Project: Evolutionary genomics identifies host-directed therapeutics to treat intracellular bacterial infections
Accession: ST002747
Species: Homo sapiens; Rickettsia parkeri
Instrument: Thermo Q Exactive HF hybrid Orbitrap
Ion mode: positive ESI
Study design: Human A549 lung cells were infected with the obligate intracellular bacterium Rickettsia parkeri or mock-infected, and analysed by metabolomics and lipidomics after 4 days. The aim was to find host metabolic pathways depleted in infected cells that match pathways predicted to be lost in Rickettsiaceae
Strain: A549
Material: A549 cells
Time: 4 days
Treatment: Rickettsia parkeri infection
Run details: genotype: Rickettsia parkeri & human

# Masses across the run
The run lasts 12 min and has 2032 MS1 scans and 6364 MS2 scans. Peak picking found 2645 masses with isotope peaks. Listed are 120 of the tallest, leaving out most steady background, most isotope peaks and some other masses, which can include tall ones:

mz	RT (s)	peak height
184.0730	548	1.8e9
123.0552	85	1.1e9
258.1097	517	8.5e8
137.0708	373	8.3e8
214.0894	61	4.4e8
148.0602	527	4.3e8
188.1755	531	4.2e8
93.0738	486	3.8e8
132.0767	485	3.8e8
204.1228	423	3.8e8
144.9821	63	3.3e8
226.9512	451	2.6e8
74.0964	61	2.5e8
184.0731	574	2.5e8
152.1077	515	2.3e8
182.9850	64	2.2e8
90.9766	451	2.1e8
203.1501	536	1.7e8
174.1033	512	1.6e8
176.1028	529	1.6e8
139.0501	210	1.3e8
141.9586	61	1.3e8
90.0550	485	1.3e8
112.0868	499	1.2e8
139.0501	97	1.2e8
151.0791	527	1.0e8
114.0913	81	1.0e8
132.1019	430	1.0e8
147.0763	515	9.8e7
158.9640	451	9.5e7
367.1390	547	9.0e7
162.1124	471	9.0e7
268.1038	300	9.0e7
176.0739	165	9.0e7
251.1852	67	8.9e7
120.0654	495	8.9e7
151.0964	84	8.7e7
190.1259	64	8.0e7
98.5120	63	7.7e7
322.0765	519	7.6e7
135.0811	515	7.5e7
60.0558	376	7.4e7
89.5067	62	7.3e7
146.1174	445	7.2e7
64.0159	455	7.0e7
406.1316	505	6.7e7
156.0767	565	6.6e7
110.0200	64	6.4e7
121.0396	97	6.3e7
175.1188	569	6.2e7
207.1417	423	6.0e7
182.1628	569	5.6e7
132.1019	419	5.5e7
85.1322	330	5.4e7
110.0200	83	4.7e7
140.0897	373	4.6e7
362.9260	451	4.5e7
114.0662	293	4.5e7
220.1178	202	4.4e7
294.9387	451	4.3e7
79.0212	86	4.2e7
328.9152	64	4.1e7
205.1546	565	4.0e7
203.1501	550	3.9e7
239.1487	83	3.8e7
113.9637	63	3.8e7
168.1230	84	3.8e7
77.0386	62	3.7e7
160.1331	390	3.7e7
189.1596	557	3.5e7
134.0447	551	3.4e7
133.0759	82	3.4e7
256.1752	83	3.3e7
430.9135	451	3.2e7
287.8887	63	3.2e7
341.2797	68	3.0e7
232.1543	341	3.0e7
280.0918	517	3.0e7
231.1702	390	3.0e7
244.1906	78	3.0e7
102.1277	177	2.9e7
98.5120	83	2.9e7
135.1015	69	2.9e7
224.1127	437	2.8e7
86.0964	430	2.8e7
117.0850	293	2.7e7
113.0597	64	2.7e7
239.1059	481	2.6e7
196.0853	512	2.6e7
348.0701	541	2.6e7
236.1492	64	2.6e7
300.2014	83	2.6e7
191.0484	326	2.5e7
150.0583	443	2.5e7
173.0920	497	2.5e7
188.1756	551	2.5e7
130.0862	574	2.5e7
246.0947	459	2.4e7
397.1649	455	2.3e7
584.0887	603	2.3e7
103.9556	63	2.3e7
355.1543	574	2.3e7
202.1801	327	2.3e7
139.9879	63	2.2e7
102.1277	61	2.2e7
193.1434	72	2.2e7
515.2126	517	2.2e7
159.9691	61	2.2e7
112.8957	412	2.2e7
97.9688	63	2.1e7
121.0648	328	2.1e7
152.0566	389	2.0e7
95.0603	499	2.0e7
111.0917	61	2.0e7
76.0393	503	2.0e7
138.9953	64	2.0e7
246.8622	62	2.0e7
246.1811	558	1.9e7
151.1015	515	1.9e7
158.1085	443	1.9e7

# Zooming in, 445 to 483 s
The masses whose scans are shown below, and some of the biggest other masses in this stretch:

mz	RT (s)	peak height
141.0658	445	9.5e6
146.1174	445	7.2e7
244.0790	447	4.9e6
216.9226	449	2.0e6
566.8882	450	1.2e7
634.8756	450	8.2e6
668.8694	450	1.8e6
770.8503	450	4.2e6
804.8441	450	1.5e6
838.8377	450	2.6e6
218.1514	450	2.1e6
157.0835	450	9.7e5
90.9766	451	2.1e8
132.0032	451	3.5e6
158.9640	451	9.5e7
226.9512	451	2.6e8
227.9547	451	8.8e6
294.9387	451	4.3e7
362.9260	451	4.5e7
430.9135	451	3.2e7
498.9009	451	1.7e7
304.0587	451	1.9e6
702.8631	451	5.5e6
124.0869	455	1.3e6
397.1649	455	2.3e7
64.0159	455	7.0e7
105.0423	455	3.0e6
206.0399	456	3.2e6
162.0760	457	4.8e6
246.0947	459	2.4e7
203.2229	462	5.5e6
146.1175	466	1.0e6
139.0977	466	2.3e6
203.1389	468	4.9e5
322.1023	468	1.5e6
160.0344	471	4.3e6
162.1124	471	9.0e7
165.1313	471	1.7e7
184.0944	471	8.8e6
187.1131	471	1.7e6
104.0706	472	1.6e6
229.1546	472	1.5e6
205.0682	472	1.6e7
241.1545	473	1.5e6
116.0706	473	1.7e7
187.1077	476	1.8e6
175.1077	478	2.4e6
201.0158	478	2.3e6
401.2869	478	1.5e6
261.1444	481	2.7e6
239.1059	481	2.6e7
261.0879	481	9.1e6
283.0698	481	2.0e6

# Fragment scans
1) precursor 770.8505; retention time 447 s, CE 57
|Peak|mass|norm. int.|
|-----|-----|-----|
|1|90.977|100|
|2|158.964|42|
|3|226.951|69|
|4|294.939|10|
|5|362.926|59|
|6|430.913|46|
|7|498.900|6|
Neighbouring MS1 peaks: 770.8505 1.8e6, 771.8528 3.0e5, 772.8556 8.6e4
Reads as salt cluster ion. Estimated probability 0.90.

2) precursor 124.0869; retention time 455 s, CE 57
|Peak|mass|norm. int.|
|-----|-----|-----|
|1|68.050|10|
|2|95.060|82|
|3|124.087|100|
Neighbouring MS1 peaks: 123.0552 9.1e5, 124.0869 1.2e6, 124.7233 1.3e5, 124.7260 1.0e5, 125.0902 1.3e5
Likely formula C6H9N3 ([M+H]+, ion C6H10N3+). Estimated probability 0.73.
Peak formulas, by exact mass: m/z 68.050 C4H6N+ (loss of C2H4N2) | m/z 95.060 C5H7N2+ (loss of CH3N) | m/z 124.087 precursor

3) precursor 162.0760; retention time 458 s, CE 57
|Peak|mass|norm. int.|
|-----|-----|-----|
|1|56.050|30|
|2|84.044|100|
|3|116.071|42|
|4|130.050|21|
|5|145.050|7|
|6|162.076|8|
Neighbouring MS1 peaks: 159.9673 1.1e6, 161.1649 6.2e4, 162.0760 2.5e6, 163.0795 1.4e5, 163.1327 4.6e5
Putatively Glutamic acid gamma methyl ester (C6H11NO4, [M+H]+): COC(=O)CCC(N)C(=O)O.
Peak formulas, by exact mass: m/z 56.050 C3H6N+ | m/z 84.044 C4H6NO+ (loss of C2H6O3) | m/z 116.071 C5H10NO2+ (loss of CH2O2) | m/z 130.050 C5H8NO3+ (loss of CH4O) | m/z 145.050 C6H9O4+ (loss of NH3) | m/z 162.076 precursor

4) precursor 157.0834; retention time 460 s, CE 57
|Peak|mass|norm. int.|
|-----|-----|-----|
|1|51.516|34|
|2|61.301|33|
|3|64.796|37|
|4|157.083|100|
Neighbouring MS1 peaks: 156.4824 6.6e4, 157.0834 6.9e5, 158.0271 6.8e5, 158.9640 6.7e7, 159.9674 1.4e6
Composition C6H14NaO3+; not identified further. Another ion of the same compound would help confirm this. Some main peaks are unassigned, so the spectrum may be mixed.

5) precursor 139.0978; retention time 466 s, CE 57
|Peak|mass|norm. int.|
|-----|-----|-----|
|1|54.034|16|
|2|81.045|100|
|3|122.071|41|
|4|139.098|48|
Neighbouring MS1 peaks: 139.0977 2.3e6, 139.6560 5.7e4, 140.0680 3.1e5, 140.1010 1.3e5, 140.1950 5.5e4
Composition C6H11N4+; not identified further. Estimated probability 1.00. Likely class: Diazines.
Peak formulas, by exact mass: m/z 54.034 C3H4N+ (loss of C3H7N3) | m/z 81.045 C4H5N2+ (loss of C2H6N2) | m/z 122.071 C6H8N3+ (loss of NH3) | m/z 139.098 precursor

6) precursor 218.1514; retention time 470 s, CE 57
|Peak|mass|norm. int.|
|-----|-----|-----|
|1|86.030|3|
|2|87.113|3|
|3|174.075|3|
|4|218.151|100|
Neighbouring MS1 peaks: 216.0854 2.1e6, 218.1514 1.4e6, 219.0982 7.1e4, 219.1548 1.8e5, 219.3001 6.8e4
Composition C12H21NNaO+; not identified further. Another ion of the same compound would help confirm this.

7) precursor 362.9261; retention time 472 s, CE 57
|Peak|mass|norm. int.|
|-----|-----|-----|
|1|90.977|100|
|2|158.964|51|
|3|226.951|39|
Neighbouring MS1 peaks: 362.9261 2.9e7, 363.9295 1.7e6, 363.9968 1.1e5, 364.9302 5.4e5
Reads as salt cluster ion. Estimated probability 0.80.

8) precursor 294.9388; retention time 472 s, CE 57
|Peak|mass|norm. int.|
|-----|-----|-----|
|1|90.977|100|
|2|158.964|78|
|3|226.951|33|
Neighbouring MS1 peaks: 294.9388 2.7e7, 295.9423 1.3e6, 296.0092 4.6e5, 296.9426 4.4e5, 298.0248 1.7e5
Reads as salt cluster ion. Estimated probability 0.80.

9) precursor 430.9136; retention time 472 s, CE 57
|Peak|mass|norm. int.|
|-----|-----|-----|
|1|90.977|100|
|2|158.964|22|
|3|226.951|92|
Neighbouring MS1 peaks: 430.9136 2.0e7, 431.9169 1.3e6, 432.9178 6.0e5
Reads as salt cluster ion. Estimated probability 0.80.

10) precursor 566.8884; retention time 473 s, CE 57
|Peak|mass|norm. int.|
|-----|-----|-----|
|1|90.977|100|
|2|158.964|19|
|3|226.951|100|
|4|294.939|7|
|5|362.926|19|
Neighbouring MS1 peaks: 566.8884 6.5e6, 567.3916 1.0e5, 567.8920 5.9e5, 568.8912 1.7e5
Reads as salt cluster ion. Estimated probability 0.80.

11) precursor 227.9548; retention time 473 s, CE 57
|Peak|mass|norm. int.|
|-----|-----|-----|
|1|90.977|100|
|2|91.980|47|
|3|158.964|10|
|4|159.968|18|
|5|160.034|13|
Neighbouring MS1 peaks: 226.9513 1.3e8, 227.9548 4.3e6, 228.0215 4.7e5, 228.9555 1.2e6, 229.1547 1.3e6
Reads as inorganic or metal-containing ion. Estimated probability 0.80.

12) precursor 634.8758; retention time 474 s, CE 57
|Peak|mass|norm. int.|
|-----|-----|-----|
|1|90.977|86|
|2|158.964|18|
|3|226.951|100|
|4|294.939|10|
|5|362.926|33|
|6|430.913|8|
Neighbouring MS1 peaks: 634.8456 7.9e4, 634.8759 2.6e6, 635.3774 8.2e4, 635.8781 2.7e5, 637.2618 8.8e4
Reads as salt cluster ion. Estimated probability 0.80.

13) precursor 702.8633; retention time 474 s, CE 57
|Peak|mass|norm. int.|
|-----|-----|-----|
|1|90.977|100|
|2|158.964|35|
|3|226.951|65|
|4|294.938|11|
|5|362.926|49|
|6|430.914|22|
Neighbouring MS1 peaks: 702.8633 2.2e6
Reads as salt cluster ion. Estimated probability 0.89.

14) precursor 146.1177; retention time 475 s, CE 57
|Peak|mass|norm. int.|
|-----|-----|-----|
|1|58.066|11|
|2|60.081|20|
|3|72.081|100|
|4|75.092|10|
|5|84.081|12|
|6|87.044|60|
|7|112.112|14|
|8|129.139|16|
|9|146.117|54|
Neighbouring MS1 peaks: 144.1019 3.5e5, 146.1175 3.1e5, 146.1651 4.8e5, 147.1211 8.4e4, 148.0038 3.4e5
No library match. No formula scored well. Precursor loses C3H9N to 87.044. By mass alone: 112.112 C7H14N+, 87.044 C4H7O2+, 84.081 C5H10N+, 75.092 C3H11N2+, 72.081 C4H10N+, 60.081 C3H10N+, 58.066 C3H8N+. The spectrum may be mixed.

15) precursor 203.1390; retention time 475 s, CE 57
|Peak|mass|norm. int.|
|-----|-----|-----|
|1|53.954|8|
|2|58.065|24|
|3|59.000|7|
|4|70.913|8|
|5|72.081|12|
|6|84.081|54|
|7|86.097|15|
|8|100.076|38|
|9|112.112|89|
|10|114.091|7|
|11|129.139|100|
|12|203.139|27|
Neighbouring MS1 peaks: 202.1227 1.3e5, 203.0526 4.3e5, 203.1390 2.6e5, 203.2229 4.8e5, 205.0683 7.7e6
[M+H]+ of C9H18N2O3; best candidate, uncertain: N-Acetylisoputreanine, CC(=O)NCCCNCCCC(=O)O. Estimated probability 0.54. Likely class: Carboxylic acids and derivatives. The spectrum may be mixed.
Peak formulas, by exact mass: m/z 58.065 C3H8N+ | m/z 72.081 C4H10N+ | m/z 84.081 C5H10N+ | m/z 86.097 C5H12N+ | m/z 100.076 C5H10NO+ | m/z 112.112 C7H14N+ (loss of C2H5NO3) | m/z 114.091 C6H12NO+ (loss of C3H7NO2) | m/z 129.139 C7H17N2+ (loss of C2H2O3) | m/z 203.139 precursor
Structure candidates for C9H18N2O3 [M+H]+, most likely first: 0.54 N-Acetylisoputreanine, CC(=O)NCCCNCCCC(=O)O | 0.46 other

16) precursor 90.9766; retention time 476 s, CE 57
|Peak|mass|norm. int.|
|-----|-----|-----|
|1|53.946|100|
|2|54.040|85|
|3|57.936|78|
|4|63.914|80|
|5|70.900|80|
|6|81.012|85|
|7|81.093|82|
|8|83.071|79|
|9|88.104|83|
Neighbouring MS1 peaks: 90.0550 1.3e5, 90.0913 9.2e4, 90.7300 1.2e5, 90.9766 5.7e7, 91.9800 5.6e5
Reads as salt cluster ion. A better scan would help confirm this. Estimated probability 0.93.

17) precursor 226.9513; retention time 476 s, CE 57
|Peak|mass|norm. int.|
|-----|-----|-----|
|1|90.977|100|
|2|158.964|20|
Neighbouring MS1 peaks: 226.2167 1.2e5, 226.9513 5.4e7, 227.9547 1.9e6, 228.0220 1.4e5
Reads as salt cluster ion. Estimated probability 0.97.

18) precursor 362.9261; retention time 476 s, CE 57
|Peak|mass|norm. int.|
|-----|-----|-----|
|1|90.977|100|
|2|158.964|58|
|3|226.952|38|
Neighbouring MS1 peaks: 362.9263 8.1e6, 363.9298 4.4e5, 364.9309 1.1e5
Reads as salt cluster ion. Estimated probability 0.80.

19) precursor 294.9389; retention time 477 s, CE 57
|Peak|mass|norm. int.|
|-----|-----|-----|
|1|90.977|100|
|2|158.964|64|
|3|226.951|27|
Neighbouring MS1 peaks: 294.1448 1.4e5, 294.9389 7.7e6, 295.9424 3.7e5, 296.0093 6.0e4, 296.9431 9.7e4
Reads as salt cluster ion. Estimated probability 0.80.

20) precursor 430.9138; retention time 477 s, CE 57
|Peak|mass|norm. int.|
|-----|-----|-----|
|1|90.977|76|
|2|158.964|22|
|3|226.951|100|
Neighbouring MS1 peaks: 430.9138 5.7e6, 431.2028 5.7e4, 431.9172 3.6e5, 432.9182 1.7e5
Reads as salt cluster ion. Estimated probability 0.80.

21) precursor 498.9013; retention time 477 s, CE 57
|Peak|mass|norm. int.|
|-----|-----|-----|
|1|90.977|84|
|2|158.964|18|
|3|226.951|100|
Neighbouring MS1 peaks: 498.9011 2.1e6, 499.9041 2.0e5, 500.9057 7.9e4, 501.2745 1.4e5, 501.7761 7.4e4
Reads as salt cluster ion. Estimated probability 0.96.

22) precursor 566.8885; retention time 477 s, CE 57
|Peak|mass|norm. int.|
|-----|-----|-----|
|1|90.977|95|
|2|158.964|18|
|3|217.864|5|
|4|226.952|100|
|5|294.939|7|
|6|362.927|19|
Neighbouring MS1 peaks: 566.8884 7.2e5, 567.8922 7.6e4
Reads as salt cluster ion. Estimated probability 0.80.

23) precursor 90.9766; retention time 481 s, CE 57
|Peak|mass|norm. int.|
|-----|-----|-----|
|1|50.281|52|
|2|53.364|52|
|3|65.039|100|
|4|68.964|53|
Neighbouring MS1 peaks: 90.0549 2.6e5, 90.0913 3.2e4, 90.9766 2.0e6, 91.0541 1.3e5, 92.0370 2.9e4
Reads as salt cluster ion. A better scan would help confirm this. Estimated probability 0.93.

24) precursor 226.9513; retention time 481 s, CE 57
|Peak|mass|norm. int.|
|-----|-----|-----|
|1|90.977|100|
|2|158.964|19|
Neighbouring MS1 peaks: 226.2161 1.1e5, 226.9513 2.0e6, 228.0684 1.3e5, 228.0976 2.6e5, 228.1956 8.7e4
Reads as salt cluster ion. Estimated probability 0.65.

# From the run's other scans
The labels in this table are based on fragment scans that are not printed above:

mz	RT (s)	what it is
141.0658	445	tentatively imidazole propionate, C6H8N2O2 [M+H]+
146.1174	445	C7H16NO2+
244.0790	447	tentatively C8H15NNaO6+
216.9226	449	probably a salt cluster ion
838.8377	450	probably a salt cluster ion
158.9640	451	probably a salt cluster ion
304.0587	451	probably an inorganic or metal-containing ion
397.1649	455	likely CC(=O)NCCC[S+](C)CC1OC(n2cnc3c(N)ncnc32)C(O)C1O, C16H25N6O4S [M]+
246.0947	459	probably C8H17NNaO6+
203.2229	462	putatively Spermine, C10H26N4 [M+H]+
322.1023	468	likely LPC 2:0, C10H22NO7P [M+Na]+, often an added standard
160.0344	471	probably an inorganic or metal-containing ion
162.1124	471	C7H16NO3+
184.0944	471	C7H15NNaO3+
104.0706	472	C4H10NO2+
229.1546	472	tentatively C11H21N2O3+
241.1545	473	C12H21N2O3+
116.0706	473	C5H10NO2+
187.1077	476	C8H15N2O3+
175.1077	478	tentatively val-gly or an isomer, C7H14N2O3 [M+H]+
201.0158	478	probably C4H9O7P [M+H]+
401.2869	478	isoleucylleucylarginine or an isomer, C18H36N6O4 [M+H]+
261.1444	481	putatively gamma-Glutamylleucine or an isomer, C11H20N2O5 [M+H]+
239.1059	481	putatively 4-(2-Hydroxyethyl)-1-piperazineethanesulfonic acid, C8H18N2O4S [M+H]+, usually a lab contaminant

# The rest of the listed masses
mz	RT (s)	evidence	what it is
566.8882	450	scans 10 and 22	probably a salt cluster ion
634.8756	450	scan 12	probably a salt cluster ion
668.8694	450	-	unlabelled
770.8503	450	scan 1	probably a salt cluster ion
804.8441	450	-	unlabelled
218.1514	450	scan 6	probably C12H21NNaO+
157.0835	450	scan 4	probably C6H14NaO3+ (the spectrum may be mixed)
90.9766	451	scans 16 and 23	probably a salt cluster ion
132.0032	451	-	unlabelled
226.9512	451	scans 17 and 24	probably a salt cluster ion
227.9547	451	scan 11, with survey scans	probably an isotope peak of 226.9512
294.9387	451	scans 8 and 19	probably a salt cluster ion
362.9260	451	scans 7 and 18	probably a salt cluster ion
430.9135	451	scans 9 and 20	probably a salt cluster ion
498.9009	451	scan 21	probably a salt cluster ion
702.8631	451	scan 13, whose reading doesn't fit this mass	unlabelled
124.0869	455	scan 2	probably C6H9N3 [M+H]+
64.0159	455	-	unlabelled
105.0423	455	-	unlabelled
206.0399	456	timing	probably [M+2Na-H]+ of the molecule that gives 162.0760 (putatively Glutamic acid gamma methyl ester)
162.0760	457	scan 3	putatively Glutamic acid gamma methyl ester, C6H11NO4 [M+H]+
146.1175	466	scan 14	unlabelled
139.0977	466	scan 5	C6H11N4+
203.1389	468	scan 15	tentatively N-Acetylisoputreanine, C9H18N2O3 [M+H]+ (the spectrum may be mixed)
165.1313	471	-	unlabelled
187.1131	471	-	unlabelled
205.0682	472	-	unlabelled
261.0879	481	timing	probably [M+Na]+ of the molecule that gives 239.1059 (C8H18N2O4S), usually a lab contaminant
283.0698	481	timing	probably [M+2Na-H]+ of the molecule that gives 239.1059 (C8H18N2O4S), usually a lab contaminant

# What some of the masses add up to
- At 457 s, 2 masses probably come from one molecule, putatively Glutamic acid gamma methyl ester (C6H11NO4): 162.0760 [M+H]+ and 206.0399 [M+2Na-H]+.
- At 481 s, 3 masses probably come from one molecule, putatively 4-(2-Hydroxyethyl)-1-piperazineethanesulfonic acid (C8H18N2O4S), usually a lab contaminant: 239.1059 [M+H]+, 261.0879 [M+Na]+ and 283.0698 [M+2Na-H]+.